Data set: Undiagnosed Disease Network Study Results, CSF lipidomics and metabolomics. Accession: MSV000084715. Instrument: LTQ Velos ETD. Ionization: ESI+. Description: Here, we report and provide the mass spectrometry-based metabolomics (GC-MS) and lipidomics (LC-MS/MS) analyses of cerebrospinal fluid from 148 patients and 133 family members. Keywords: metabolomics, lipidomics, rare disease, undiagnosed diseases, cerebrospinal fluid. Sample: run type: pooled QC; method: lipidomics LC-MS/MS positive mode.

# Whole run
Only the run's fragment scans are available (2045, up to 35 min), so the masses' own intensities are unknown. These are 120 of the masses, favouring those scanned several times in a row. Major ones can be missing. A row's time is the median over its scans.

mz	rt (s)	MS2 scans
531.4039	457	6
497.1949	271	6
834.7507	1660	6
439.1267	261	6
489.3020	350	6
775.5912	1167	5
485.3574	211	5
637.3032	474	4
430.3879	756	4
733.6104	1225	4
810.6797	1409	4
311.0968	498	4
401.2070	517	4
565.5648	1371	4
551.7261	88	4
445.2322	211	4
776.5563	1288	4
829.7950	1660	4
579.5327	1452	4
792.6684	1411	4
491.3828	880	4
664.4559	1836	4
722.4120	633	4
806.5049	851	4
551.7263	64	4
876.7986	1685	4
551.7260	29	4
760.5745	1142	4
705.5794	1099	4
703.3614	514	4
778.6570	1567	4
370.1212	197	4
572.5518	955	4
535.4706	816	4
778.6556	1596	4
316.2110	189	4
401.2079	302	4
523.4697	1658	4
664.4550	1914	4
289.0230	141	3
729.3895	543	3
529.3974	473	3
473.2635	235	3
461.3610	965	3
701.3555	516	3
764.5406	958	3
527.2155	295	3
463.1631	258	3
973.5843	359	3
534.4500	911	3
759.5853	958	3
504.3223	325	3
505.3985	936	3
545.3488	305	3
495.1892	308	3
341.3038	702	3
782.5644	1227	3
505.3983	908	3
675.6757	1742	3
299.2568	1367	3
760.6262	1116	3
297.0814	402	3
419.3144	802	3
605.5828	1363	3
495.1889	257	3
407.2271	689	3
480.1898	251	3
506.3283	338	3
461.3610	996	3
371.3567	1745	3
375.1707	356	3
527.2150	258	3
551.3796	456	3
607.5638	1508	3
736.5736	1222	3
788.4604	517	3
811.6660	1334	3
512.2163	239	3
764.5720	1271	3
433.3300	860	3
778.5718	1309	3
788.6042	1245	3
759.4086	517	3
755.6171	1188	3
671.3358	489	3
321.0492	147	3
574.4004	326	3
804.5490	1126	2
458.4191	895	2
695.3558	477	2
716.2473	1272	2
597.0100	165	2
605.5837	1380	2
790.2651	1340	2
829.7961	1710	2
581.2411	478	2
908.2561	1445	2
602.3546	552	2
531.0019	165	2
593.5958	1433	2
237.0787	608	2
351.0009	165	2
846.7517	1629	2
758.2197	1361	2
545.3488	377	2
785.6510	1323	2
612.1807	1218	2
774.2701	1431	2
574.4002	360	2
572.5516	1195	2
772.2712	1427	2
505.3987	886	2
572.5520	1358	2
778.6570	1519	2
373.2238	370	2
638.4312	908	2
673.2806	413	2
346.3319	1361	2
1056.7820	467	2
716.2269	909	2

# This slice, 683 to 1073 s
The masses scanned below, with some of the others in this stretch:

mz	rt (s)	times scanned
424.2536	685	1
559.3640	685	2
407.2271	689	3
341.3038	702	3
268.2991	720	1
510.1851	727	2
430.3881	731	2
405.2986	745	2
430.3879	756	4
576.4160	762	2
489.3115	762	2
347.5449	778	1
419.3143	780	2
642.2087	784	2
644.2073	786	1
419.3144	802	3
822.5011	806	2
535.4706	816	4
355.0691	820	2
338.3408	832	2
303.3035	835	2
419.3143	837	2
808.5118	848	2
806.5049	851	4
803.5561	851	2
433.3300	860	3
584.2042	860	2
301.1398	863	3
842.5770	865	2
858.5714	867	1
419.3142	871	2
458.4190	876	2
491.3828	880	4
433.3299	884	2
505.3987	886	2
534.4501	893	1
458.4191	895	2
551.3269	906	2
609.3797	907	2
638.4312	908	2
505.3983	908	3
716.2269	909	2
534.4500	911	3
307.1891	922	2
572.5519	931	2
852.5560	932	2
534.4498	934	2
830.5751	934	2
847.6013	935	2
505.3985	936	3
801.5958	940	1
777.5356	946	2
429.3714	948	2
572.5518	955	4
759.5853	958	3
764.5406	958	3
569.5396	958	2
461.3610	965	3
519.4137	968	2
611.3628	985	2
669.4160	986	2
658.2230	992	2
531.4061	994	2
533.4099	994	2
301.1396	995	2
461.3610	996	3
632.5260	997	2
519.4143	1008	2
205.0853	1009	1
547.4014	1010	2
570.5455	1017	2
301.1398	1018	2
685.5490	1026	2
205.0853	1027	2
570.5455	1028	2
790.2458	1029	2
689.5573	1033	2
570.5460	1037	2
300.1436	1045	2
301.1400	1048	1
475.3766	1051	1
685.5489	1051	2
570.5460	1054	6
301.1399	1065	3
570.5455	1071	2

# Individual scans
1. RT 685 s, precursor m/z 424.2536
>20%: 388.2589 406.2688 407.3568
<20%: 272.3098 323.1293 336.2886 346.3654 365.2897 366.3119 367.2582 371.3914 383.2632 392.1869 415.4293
Tentative composition C20H42NO4S2+. Another ion of the same compound would help confirm this. Some main peaks are unassigned, so the spectrum may be mixed.

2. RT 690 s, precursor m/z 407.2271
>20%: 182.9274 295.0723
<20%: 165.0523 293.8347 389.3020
Composition C20H39O4S2+; not identified further. A better scan would help confirm this. Some main peaks are unassigned, so the spectrum may be mixed.

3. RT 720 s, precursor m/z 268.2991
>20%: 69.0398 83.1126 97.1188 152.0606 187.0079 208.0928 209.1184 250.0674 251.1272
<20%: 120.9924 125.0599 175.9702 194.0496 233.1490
Tentative composition C18H38N+.

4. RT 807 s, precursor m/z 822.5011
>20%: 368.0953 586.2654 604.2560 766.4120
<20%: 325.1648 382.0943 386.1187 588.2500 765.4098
Ion C48H69N3NaO7+, likely [M+Na]+ of C48H69N3O7; structure open. A better scan would help confirm this.
Peaks: 325.1648: C17H25O6+
Possible structures for C48H69N3O7 [M+Na]+ (probability): CC(C)(C)c1cc(Cn2c(=O)n(Cc3cc(C(C)(C)C)c(O)c(C(C)(C)C)c3)c(=O)n(Cc3cc(C(C)(C)C)c(O)c(C(C)(C)CO)c3)c2=O)cc(C(C)(C)C)c1O (in silico) (5%); CC(C)(C)c1cc(Cn2c(=O)n(Cc3cc(C(C)(C)C)c(O)c(C(C)(C)C)c3)c(=O)n(C(O)c3cc(C(C)(C)C)c(O)c(C(C)(C)C)c3)c2=O)cc(C(C)(C)C)c1O (in silico) (3%); CC(C)(C)c1cc(Cn2c(=O)n(Cc3cc(C(C)(C)C)c(O)c(C(C)(C)C)c3)c(=O)n(Cc3cc(C(C)(C)C)c(O)c(C(C)(C)C)c3O)c2=O)cc(C(C)(C)C)c1O (in silico) (3%); other (89%)

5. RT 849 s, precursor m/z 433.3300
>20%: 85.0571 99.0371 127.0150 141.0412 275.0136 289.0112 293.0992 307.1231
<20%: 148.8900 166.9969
Tentative composition C27H45O4+. A better scan would help confirm this. Some main peaks are unassigned, so the spectrum may be mixed.

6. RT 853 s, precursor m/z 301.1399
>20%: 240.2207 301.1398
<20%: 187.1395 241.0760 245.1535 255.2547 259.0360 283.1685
Composition C16H22NaO4+; not identified further. Another ion of the same compound would help confirm this.

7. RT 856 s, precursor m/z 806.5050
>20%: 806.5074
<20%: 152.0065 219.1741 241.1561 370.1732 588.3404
[M+Na]+ of C48H69N3O6; a weak lead is CC(C)Cc1cc(Cn2c(=O)n(Cc3cc(CC(C)C)c(O)c(C(C)(C)C)c3)c(=O)n(Cc3cc(CC(C)C)c(O)c(C(C)(C)C)c3)c2=O)cc(C(C)(C)C)c1O or something close to it.
Peaks: 152.0065: C3H3N3NaO3+; 219.1741: C15H23O+; 241.1561: C15H22NaO+; 370.1732: C18H25N3NaO4+; 806.5074: precursor

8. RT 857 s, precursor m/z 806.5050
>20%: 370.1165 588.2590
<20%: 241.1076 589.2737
Tentative composition C48H69N3NaO6+. A better scan would help confirm this. Some main peaks are unassigned, so the spectrum may be mixed.

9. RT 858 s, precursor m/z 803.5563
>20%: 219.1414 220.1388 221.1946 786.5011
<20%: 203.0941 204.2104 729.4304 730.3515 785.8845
Tentative composition C48H73N4O6+. What was isolated is the M+2 isotope of that ion.

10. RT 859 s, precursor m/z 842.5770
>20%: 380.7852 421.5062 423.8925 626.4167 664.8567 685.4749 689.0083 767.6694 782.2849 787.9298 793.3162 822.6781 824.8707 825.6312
Tentative composition C50H76N5O6+. Another ion of the same compound would help confirm this. Some main peaks are unassigned, so the spectrum may be mixed.

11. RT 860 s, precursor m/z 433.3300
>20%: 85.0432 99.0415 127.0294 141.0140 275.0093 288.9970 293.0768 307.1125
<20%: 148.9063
Tentative composition C27H45O4+. A better scan would help confirm this. Some main peaks are unassigned, so the spectrum may be mixed.

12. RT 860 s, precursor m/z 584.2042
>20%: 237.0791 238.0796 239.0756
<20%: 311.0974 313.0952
Candidate ion formulas, none certain: C29H34N3O8S+ 0.16.

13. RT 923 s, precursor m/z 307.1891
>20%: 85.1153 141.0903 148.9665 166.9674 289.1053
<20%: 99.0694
Composition C18H27O4+; not identified further. A better scan would help confirm this. Some main peaks are unassigned, so the spectrum may be mixed.

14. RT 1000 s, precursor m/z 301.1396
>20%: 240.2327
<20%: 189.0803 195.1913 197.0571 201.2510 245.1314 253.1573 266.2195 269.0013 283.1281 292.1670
Composition C16H22NaO4+; not identified further. Another ion of the same compound would help confirm this.

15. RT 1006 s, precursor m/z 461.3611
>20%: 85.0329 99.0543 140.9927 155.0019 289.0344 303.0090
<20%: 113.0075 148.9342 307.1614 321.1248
Composition C29H49O4+; not identified further. A better scan would help confirm this. Some main peaks are unassigned, so the spectrum may be mixed.

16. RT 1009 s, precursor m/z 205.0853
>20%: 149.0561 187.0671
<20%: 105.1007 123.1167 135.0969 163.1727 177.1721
Tentative composition C12H13O3+. A better scan would help confirm this. Some main peaks are unassigned, so the spectrum may be mixed.

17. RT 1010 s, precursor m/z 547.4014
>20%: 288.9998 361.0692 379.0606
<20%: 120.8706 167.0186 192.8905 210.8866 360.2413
Tentative composition C30H59O6S+. A better scan would help confirm this. Some main peaks are unassigned, so the spectrum may be mixed.

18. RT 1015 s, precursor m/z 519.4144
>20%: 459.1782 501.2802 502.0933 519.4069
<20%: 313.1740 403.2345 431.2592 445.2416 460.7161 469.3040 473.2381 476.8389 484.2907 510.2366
Tentative composition C31H55N2O4+. A better scan would help confirm this. Some main peaks are unassigned, so the spectrum may be mixed.

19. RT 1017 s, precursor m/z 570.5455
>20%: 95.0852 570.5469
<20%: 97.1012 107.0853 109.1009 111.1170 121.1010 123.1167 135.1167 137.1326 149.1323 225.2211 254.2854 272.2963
Small ions: 149.1323 C11H17+, 137.1326 C10H17+, 135.1167 C10H15+, 123.1167 C9H15+, 121.1010 C9H13+, 111.1170 C8H15+, 109.1009 C8H13+, 107.0853 C8H11+, 97.1012 C7H13+, 95.0852 C7H11+. Candidate ion formulas, none certain: C35H72NO4+ 0.40.

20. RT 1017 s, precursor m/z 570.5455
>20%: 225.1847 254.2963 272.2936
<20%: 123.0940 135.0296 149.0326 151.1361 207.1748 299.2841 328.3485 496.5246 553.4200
Candidate ion formulas, none certain: C35H72NO4+ 0.53. Under C35H72NO4+: assigned product ions: 272.2936 C17H38NO+, 225.1847 C14H25O2+, 207.1748 C14H23O+.

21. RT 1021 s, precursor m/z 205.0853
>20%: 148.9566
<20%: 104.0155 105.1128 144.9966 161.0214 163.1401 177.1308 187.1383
Tentative composition C12H13O3+. A better scan would help confirm this. Some main peaks are unassigned, so the spectrum may be mixed.

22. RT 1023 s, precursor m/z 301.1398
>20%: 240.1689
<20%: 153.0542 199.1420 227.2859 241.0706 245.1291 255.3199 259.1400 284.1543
Composition C16H22NaO4+; not identified further. Another ion of the same compound would help confirm this.

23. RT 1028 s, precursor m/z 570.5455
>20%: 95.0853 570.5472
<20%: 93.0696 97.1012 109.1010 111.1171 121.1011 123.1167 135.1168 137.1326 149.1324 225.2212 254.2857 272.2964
Small ions: 149.1324 C11H17+, 137.1326 C10H17+, 135.1168 C10H15+, 123.1167 C9H15+, 121.1011 C9H13+, 111.1171 C8H15+, 109.1010 C8H13+, 97.1012 C7H13+, 95.0853 C7H11+, 93.0696 C7H9+.

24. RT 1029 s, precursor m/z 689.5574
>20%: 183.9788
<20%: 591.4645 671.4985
Tentative composition C38H78N2O6P+.

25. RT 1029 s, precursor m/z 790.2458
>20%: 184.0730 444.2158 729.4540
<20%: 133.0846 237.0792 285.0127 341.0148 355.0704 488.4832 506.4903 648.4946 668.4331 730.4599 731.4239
Reads as siloxane background ion. A better scan would help confirm this.

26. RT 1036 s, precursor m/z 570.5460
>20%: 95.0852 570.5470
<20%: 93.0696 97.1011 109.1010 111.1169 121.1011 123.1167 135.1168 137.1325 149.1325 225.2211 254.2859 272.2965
Small ions: 149.1325 C11H17+, 137.1325 C10H17+, 135.1168 C10H15+, 123.1167 C9H15+, 121.1011 C9H13+, 111.1169 C8H15+, 109.1010 C8H13+, 97.1011 C7H13+, 95.0852 C7H11+, 93.0696 C7H9+.

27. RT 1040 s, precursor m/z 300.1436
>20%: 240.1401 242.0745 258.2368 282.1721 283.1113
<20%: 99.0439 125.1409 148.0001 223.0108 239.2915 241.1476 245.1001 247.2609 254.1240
Small ions: 99.0439 C5H7O2+.

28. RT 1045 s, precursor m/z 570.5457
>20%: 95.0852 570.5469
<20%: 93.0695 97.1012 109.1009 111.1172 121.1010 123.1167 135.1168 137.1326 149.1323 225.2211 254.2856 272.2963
Small ions: 149.1323 C11H17+, 137.1326 C10H17+, 135.1168 C10H15+, 123.1167 C9H15+, 121.1010 C9H13+, 111.1172 C8H15+, 109.1009 C8H13+, 97.1012 C7H13+, 95.0852 C7H11+, 93.0695 C7H9+.

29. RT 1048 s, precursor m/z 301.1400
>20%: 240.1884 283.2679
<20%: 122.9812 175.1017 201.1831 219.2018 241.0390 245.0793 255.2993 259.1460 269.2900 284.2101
Composition C16H22NaO4+; not identified further. Another ion of the same compound would help confirm this.

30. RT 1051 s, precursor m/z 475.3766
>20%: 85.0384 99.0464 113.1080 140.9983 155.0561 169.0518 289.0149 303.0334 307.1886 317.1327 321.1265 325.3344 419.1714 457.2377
Tentative composition C30H51O4+. A better scan would help confirm this. Some main peaks are unassigned, so the spectrum may be mixed.

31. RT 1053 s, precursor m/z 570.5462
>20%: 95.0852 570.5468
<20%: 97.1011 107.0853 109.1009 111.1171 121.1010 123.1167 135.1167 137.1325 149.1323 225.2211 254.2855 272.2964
Small ions: 149.1323 C11H17+, 137.1325 C10H17+, 135.1167 C10H15+, 123.1167 C9H15+, 121.1010 C9H13+, 111.1171 C8H15+, 109.1009 C8H13+, 107.0853 C8H11+, 97.1011 C7H13+, 95.0852 C7H11+.

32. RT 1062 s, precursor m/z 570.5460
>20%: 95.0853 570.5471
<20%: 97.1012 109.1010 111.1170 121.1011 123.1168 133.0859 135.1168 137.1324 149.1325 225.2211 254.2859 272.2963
Small ions: 149.1325 C11H17+, 137.1324 C10H17+, 135.1168 C10H15+, 133.0859 C6H13O3+, 123.1168 C9H15+, 121.1011 C9H13+, 111.1170 C8H15+, 109.1010 C8H13+, 97.1012 C7H13+, 95.0853 C7H11+. Often a marker: 133.0859 (polyethylene glycol unit); isomers are possible.

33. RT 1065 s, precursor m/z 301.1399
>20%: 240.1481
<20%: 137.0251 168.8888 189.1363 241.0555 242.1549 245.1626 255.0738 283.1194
Tentative composition C16H22NaO4+. A better scan would help confirm this.
Peaks: 240.1481: C15H21NaO+•

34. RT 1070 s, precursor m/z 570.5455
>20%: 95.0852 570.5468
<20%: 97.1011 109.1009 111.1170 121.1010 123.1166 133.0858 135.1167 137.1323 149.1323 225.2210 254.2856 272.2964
Small ions: 149.1323 C11H17+, 137.1323 C10H17+, 135.1167 C10H15+, 133.0858 C6H13O3+, 123.1166 C9H15+, 121.1010 C9H13+, 111.1170 C8H15+, 109.1009 C8H13+, 97.1011 C7H13+, 95.0852 C7H11+. Often a marker: 133.0858 (polyethylene glycol unit); isomers are possible.

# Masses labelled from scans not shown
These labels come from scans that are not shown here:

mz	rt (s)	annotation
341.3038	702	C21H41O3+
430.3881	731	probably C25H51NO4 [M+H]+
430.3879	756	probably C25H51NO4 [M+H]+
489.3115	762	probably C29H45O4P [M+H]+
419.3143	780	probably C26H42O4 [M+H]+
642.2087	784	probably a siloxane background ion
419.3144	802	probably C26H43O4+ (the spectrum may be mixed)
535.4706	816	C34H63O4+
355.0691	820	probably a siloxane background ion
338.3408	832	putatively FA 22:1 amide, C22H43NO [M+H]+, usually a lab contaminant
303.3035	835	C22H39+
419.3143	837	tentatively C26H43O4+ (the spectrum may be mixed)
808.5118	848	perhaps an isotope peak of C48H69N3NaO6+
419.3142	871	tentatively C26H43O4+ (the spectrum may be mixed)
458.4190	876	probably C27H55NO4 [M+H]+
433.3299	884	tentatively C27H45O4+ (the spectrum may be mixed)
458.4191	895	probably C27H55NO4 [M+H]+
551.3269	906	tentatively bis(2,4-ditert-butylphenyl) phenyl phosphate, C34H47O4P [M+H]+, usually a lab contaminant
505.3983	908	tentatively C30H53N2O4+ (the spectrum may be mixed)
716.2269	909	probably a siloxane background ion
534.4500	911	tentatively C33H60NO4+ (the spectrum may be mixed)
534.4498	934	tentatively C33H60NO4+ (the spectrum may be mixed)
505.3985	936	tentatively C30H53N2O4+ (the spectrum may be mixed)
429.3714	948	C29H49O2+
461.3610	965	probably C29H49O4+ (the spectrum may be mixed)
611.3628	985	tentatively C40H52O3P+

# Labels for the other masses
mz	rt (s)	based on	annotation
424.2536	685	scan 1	tentatively C20H42NO4S2+ (the spectrum may be mixed)
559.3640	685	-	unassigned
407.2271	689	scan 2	probably C20H39O4S2+ (the spectrum may be mixed)
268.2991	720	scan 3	tentatively C18H38N+
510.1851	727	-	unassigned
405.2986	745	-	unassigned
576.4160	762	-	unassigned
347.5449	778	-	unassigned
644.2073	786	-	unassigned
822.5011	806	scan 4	probably C48H69N3O7 [M+Na]+
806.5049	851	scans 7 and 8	tentatively CC(C)Cc1cc(Cn2c(=O)n(Cc3cc(CC(C)C)c(O)c(C(C)(C)C)c3)c(=O)n(Cc3cc(CC(C)C)c(O)c(C(C)(C)C)c3)c2=O)cc(C(C)(C)C)c1O or an isomer, C48H69N3O6 [M+Na]+, usually a lab contaminant
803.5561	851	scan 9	perhaps an isotope peak of C48H73N4O6+
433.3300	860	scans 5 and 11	tentatively C27H45O4+ (the spectrum may be mixed)
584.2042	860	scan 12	unassigned
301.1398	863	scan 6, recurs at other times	probably C16H22NaO4+ (perhaps background, or a peak's tail)
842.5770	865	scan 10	tentatively C50H76N5O6+ (the spectrum may be mixed)
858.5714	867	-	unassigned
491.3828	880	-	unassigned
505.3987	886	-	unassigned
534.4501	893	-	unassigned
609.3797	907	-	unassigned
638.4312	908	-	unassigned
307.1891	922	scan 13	probably C18H27O4+ (the spectrum may be mixed)
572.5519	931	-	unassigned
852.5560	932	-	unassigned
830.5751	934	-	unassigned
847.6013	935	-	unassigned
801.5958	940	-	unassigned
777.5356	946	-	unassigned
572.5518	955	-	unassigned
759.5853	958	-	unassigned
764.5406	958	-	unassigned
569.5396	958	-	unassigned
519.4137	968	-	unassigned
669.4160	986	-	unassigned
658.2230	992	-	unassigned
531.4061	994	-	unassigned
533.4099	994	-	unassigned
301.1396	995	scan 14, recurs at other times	probably C16H22NaO4+ (perhaps background, or a peak's tail)
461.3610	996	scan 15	probably C29H49O4+ (the spectrum may be mixed)
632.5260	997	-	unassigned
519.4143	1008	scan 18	tentatively C31H55N2O4+ (the spectrum may be mixed)
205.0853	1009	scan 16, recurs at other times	tentatively C12H13O3+ (the spectrum may be mixed) (perhaps background, or a peak's tail)
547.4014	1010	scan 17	tentatively C30H59O6S+ (the spectrum may be mixed)
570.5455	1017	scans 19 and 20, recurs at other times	unassigned (perhaps background, or a peak's tail)
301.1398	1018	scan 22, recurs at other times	probably C16H22NaO4+ (perhaps background, or a peak's tail)
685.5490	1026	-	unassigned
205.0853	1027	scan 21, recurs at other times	tentatively C12H13O3+ (the spectrum may be mixed) (perhaps background, or a peak's tail)
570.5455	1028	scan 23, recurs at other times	unassigned (perhaps background, or a peak's tail)
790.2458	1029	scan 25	probably a siloxane background ion
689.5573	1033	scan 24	tentatively C38H78N2O6P+
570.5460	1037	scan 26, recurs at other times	unassigned (perhaps background, or a peak's tail)
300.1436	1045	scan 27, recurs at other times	unassigned (perhaps background, or a peak's tail)
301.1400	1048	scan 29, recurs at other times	probably C16H22NaO4+ (perhaps background, or a peak's tail)
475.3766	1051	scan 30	tentatively C30H51O4+ (the spectrum may be mixed)
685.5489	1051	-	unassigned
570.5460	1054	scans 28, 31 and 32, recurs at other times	unassigned (perhaps background, or a peak's tail)
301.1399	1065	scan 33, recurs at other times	tentatively C16H22NaO4+ (perhaps background, or a peak's tail)
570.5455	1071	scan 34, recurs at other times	unassigned (perhaps background, or a peak's tail)